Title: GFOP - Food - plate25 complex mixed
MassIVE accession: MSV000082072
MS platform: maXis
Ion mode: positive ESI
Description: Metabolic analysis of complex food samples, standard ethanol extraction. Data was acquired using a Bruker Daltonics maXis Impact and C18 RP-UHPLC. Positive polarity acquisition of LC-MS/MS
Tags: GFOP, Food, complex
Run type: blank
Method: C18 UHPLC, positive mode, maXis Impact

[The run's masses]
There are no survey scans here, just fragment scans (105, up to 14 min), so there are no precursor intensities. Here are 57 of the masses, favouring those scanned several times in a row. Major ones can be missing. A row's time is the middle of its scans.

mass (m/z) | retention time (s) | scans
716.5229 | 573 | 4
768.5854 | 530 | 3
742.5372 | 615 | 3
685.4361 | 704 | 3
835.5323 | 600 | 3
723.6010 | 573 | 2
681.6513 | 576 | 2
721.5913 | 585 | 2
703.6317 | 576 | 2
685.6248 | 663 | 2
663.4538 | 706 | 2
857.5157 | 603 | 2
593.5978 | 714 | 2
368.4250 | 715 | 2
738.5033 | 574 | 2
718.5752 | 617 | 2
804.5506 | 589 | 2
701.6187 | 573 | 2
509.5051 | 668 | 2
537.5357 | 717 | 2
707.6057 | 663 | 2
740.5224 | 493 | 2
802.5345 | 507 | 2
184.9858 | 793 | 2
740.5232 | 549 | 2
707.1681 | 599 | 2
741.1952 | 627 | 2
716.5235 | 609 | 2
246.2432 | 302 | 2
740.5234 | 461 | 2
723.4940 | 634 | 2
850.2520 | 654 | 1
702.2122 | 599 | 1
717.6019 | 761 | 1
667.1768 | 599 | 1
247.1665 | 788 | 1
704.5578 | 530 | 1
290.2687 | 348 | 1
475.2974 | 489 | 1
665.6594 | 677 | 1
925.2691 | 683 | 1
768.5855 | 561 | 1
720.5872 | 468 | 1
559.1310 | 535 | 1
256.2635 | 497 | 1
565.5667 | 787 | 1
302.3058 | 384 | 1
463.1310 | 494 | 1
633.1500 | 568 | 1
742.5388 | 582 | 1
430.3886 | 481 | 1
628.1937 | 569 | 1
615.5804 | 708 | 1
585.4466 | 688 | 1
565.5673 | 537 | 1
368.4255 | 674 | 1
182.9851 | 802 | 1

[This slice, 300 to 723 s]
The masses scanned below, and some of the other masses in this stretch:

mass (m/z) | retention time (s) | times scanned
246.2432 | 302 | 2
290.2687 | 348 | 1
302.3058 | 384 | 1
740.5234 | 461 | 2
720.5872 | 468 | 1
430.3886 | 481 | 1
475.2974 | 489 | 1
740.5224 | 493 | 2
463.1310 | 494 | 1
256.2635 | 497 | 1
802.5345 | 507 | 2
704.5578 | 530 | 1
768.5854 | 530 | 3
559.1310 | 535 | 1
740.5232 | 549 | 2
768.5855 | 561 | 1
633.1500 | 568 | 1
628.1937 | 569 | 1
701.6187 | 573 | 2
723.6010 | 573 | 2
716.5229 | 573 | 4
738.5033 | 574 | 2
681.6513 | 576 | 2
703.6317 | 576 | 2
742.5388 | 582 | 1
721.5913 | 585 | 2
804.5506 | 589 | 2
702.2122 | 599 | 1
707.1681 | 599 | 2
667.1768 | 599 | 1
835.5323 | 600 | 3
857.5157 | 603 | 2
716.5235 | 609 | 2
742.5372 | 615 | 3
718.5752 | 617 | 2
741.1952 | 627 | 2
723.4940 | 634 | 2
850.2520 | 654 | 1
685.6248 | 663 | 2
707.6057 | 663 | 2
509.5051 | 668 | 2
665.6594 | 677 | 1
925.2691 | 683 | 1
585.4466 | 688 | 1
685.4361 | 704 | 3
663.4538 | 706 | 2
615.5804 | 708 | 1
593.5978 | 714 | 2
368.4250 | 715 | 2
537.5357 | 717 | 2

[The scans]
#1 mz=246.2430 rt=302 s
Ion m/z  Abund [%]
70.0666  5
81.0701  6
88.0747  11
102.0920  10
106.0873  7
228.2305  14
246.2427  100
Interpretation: Ion formula C14H32NO2+; adduct and structure open.
Annotated peaks:
- 246.2427 = C14H32NO2+ precursor
- 228.2305 = C14H30NO+ (loss of H2O)
- 81.0701 = C6H9+

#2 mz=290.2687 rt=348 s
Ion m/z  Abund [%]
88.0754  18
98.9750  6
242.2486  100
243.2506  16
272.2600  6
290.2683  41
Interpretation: Ion C16H36NO3+, likely [M+H]+ of C16H35NO3; structure open. Class: Organonitrogen compounds.
Possible structures for C16H35NO3 [M+H]+ (probability):
- 0.46 N,N-bis(2-hydroxyethyl)dodecan-1-amine oxide, CCCCCCCCCCCC[N+]([O-])(CCO)CCO
- 0.54 not listed
Annotated peaks:
- 290.2683 = C16H36NO3+ precursor
- 242.2486 = C15H32NO+ (loss of CH4O2)
- 88.0754 = C4H10NO+

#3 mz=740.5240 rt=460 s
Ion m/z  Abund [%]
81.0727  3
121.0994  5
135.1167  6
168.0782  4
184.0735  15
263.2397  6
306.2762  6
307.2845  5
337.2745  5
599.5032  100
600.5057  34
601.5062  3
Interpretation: Ion formula C41H75NO8P+; adduct and structure open. Class: Glycerophospholipids.
Annotated peaks:
- 599.5032 = C39H67O4+
- 337.2745 = C21H37O3+
- 135.1167 = C10H15+

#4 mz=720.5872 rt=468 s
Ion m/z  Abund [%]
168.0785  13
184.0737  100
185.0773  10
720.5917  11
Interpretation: Ion C40H83NO7P+, likely [M+H]+ of C40H82NO7P; structure open.
Annotated peaks:
- 720.5917 = C40H83NO7P+ precursor
- 168.0785 = C5H15NO3P+

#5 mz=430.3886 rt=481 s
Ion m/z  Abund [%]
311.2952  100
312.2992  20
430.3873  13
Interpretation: Ion formula probably C25H52NO4+.
Possible structures (probability):
- 0.23 bis(2-hydroxyethyl)-methyl-(2-octadecanoyloxyethyl)azanium, CCCCCCCCCCCCCCCCCC(=O)OCC[N+](C)(CCO)CCO as [M]+
- 0.07 2-(2-prop-2-enoxyethoxy)ethyl octadecanoate, C=CCOCCOCCOC(=O)CCCCCCCCCCCCCCCCC as [M+NH4]+
- 0.70 not listed
Annotated peaks:
- 430.3873 = C25H52NO4+ precursor
- 311.2952 = C20H39O2+

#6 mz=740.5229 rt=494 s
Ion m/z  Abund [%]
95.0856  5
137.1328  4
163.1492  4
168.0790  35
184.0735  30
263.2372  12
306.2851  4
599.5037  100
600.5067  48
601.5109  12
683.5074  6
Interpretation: Ion formula C41H75NO8P+; adduct and structure open. Class: Glycerophospholipids.
Annotated peaks:
- 599.5037 = C39H67O4+
- 263.2372 = C18H31O+
- 168.0790 = C5H15NO3P+
- 95.0856 = C7H11+

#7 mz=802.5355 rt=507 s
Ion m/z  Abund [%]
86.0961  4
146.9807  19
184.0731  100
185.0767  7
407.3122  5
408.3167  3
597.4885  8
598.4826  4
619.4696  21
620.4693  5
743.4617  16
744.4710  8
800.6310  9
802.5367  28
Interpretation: Tentatively the lipid PC 38:8 (C46H76NO8P, [M+H]+).
Annotated peaks:
- 802.5367 = C46H77NO8P+ precursor
- 743.4617 = C43H68O8P+ (loss of C3H9N)
- 620.4693 = C40H62NO4+
- 597.4885 = C39H65O4+
- 407.3122 = C25H43O4+

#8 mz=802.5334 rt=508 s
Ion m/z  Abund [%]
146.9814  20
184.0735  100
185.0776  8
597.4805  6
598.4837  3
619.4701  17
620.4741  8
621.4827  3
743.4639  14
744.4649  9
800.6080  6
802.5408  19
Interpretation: Ion formula C44H78NNaO8P+; adduct and structure open. Class: Glycerophospholipids.
Annotated peaks:
- 802.5408 = C44H78NNaO8P+ precursor
- 743.4639 = C41H69NaO8P+ (loss of C3H9N)
- 146.9814 = C2H5NaO4P+

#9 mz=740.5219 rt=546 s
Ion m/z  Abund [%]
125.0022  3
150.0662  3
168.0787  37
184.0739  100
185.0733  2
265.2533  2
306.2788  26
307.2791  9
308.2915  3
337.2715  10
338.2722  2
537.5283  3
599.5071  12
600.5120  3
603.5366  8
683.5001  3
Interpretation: Ion formula C41H75NO8P+; adduct and structure open. Class: Glycerophospholipids.
Annotated peaks:
- 603.5366 = C39H71O4+
- 337.2715 = C21H37O3+
- 306.2788 = C20H36NO+
- 168.0787 = C5H15NO3P+

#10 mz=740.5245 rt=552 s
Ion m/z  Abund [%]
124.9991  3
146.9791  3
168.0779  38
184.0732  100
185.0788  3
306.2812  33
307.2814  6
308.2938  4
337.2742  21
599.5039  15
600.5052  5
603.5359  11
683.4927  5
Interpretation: Ion formula C41H75NO8P+; adduct and structure open. Class: Glycerophospholipids.
Annotated peaks:
- 603.5359 = C39H71O4+
- 599.5039 = C39H67O4+
- 337.2742 = C21H37O3+
- 308.2938 = C20H38NO+
- 168.0779 = C5H15NO3P+

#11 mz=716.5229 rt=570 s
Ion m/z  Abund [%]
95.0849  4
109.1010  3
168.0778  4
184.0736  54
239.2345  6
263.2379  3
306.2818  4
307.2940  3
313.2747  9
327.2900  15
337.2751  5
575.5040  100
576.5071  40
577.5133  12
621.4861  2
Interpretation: Ion formula C39H75NO8P+; adduct and structure open.
Annotated peaks:
- 575.5040 = C37H67O4+
- 327.2900 = C20H39O3+
- 313.2747 = C19H37O3+
- 168.0778 = C5H15NO3P+

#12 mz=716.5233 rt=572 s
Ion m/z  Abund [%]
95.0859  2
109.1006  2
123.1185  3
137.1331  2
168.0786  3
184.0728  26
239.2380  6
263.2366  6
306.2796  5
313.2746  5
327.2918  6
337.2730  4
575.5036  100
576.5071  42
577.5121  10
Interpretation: Ion formula C39H75NO8P+; adduct and structure open. Class: Glycerophospholipids.
Annotated peaks:
- 575.5036 = C37H67O4+
- 337.2730 = C21H37O3+
- 313.2746 = C19H37O3+
- 306.2796 = C20H36NO+
- 263.2366 = C18H31O+
- 239.2380 = C16H31O+

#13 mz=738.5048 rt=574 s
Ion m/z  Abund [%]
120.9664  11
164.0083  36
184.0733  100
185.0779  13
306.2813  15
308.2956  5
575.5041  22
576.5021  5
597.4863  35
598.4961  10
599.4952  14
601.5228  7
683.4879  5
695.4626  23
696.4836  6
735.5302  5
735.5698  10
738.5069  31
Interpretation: Ion formula C39H74NNaO8P+; adduct and structure open. Class: Glycerophospholipids.
Annotated peaks:
- 738.5069 = C39H74NNaO8P+ precursor
- 695.4626 = C37H69NaO8P+ (loss of C2H5N)
- 575.5041 = C37H67O4+
- 308.2956 = C20H38NO+
- 164.0083 = C2H8NNaO4P+

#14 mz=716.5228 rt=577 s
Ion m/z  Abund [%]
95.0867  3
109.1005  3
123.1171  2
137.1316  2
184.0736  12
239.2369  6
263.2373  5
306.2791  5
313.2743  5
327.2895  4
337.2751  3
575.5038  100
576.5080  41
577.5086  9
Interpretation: Ion formula C39H75NO8P+; adduct and structure open. Class: Glycerophospholipids.
Annotated peaks:
- 575.5038 = C37H67O4+
- 313.2743 = C19H37O3+
- 306.2791 = C20H36NO+
- 263.2373 = C18H31O+
- 239.2369 = C16H31O+

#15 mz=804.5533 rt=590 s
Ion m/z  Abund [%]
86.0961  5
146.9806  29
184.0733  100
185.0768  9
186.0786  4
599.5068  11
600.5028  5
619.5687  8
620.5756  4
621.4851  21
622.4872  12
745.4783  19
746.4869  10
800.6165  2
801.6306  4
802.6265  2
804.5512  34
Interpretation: Lipid PC 38:7 (C46H78NO8P, [M+H]+); chains and positions are not fixed.
Annotated peaks:
- 804.5512 = C46H79NO8P+ precursor
- 746.4869 = C43H71O8P+•
- 745.4783 = C43H70O8P+ (loss of C3H9N)
- 86.0961 = C5H12N+

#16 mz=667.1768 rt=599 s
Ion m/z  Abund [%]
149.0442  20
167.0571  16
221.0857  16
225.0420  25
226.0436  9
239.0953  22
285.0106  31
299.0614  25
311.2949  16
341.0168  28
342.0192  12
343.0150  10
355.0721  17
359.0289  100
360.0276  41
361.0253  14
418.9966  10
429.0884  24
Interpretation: Reads as siloxane background ion.

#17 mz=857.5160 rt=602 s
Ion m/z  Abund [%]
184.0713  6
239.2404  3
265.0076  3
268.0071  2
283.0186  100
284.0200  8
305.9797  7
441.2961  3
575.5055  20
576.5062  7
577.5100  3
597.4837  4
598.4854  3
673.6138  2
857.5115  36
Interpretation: Ion C43H79NaO13P+, likely [M+Na]+ of C43H79O13P; structure open. Class: Glycerophospholipids.
Annotated peaks:
- 857.5115 = C43H79NaO13P+ precursor
- 575.5055 = C37H67O4+
- 283.0186 = C6H13NaO9P+

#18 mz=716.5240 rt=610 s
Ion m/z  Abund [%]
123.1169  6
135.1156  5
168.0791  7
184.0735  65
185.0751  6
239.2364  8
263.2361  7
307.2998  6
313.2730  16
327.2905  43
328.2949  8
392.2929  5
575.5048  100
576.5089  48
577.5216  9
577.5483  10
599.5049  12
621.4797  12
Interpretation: Ion formula C39H75NO8P+; adduct and structure open. Class: Glycerophospholipids.
Annotated peaks:
- 577.5216 = C37H69O4+
- 575.5048 = C37H67O4+
- 327.2905 = C20H39O3+
- 313.2730 = C19H37O3+
- 307.2998 = C21H39O+
- 263.2361 = C18H31O+
- 239.2364 = C16H31O+
- 168.0791 = C5H15NO3P+
- 135.1156 = C10H15+
- 123.1169 = C9H15+

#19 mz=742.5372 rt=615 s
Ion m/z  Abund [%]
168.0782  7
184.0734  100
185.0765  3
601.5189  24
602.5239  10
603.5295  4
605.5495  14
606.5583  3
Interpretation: Ion formula C41H77NO8P+; adduct and structure open.
Annotated peaks:
- 605.5495 = C39H73O4+
- 601.5189 = C39H69O4+
- 168.0782 = C5H15NO3P+

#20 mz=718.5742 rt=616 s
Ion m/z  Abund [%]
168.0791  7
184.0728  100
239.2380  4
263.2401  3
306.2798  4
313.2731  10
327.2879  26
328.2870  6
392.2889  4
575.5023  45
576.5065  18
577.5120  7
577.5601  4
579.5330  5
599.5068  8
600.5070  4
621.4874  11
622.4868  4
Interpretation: ether phosphatidylcholine; PC O-32:1; C40H80NO7P; [M+H]+. Only the total of carbons and double bonds is known.
Annotated peaks:
- 579.5330 = C37H71O4+
- 575.5023 = C37H67O4+
- 327.2879 = C20H39O3+
- 313.2731 = C19H37O3+
- 306.2798 = C20H36NO+
- 239.2380 = C16H31O+
- 168.0791 = C5H15NO3P+

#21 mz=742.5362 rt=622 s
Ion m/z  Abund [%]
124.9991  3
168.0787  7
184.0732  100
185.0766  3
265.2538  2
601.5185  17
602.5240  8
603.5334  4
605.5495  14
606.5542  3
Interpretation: Ion formula C41H77NO8P+; adduct and structure open.
Annotated peaks:
- 605.5495 = C39H73O4+
- 601.5185 = C39H69O4+
- 168.0787 = C5H15NO3P+

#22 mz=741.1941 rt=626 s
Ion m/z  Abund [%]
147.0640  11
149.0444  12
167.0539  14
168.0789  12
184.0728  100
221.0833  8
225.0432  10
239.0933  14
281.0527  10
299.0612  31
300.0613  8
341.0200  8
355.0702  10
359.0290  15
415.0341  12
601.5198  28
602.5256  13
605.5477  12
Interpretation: Reads as siloxane background ion. A better scan would help confirm this.

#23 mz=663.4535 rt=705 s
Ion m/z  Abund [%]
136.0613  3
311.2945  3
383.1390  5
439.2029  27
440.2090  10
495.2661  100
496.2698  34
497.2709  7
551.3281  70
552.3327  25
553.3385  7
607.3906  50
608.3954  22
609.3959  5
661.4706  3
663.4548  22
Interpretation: Putatively Tris(2,4-di-tert-butylphenyl)phosphate (C42H63O4P, [M+H]+): CC(C)(C)c1ccc(OP(=O)(Oc2ccc(C(C)(C)C)cc2C(C)(C)C)Oc2ccc(C(C)(C)C)cc2C(C)(C)C)c(C(C)(C)C)c1. (Organic phosphoric acids and derivatives).
Annotated peaks:
- 663.4548 = C42H64O4P+ precursor
- 607.3906 = C38H56O4P+ (loss of C4H8)
- 551.3281 = C34H48O4P+
- 495.2661 = C30H40O4P+
- 439.2029 = C26H32O4P+
- 383.1390 = C22H24O4P+

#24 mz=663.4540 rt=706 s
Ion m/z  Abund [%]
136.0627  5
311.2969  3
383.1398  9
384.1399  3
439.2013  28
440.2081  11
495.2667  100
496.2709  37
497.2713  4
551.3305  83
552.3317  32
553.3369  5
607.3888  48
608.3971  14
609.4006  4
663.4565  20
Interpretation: [M+H]+ of Tris(2,4-di-tert-butylphenyl)phosphate (C42H63O4P); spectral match. c1(C(C)(C)C)ccc(OP(=O)(Oc2ccc(C(C)(C)C)cc2C(C)(C)C)Oc2ccc(C(C)(C)C)cc2C(C)(C)C)c(C(C)(C)C)c1 Isomers are not excluded.
Annotated peaks:
- 663.4565 = C42H64O4P+ precursor
- 608.3971 = C38H57O4P+•
- 607.3888 = C38H56O4P+ (loss of C4H8)
- 551.3305 = C34H48O4P+
- 495.2667 = C30H40O4P+
- 440.2081 = C26H33O4P+•
- 439.2013 = C26H32O4P+
- 383.1398 = C22H24O4P+

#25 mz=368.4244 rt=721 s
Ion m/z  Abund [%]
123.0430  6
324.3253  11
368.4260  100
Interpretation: Ion formula probably C25H54N+.

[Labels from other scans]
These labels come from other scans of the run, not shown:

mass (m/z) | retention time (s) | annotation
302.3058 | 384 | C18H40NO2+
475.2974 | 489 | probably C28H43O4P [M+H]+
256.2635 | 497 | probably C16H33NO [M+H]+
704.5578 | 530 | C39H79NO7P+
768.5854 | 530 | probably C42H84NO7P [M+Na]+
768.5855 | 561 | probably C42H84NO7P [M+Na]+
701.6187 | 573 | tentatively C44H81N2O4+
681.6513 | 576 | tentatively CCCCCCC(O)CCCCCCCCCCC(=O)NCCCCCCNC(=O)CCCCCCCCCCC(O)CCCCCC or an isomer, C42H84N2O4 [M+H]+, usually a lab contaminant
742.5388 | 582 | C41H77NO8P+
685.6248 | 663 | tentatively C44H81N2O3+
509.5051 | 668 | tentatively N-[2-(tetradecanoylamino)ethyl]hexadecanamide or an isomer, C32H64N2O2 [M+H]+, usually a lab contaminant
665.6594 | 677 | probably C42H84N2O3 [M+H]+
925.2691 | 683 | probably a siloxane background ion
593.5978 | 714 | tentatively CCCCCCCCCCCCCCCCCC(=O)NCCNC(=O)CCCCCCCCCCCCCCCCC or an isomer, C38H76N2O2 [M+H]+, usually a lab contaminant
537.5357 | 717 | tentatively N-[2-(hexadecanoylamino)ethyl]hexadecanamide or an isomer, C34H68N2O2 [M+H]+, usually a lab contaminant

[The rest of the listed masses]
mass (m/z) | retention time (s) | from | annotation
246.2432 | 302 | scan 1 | C14H32NO2+
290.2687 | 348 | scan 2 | probably C16H35NO3 [M+H]+
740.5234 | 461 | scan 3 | C41H75NO8P+
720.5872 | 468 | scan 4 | probably C40H82NO7P [M+H]+
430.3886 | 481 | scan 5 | tentatively C25H52NO4+
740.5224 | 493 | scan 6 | C41H75NO8P+
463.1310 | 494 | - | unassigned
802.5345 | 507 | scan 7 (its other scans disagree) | tentatively PC 38:8, C46H76NO8P [M+H]+
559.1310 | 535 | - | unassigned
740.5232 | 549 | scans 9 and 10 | C41H75NO8P+
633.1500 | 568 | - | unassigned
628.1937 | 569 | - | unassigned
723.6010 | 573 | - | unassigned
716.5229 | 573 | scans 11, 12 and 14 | C39H75NO8P+
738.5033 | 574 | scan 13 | C39H74NNaO8P+
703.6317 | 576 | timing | probably [M+Na]+ of the molecule that gives 681.6513 (C42H84N2O4), usually a lab contaminant
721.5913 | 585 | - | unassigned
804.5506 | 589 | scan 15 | PC 38:7, C46H78NO8P [M+H]+
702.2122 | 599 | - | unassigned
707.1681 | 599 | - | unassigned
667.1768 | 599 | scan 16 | probably a siloxane background ion
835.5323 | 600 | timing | probably [M+H]+ of the molecule that gives 857.5157 (C43H79O13P)
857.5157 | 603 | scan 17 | probably C43H79O13P [M+Na]+
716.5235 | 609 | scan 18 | C39H75NO8P+
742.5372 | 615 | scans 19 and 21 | C41H77NO8P+
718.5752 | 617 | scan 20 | PC O-32:1, C40H80NO7P [M+H]+
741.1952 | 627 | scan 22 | probably a siloxane background ion
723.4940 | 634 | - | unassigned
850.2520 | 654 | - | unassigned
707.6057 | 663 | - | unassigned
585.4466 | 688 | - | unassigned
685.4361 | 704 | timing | probably [M+Na]+ of the molecule that gives 663.4538 (putatively Tris(2,4-di-tert-butylphenyl)phosphate), usually a lab contaminant
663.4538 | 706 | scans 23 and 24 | putatively Tris(2,4-di-tert-butylphenyl)phosphate, C42H63O4P [M+H]+, usually a lab contaminant
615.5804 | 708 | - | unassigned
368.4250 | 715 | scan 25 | tentatively C25H54N+

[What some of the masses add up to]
- At 576 s, 2 masses probably come from one molecule, tentatively CCCCCCC(O)CCCCCCCCCCC(=O)NCCCCCCNC(=O)CCCCCCCCCCC(O)CCCCCC or an isomer (C42H84N2O4), usually a lab contaminant: 681.6513 [M+H]+ and 703.6317 [M+Na]+.
- At 603 s, 2 masses probably come from one molecule, C43H79O13P: 857.5157 [M+Na]+ and 835.5323 [M+H]+.
- At 706 s, 2 masses probably come from one molecule, putatively Tris(2,4-di-tert-butylphenyl)phosphate (C42H63O4P), usually a lab contaminant: 663.4538 [M+H]+ and 685.4361 [M+Na]+.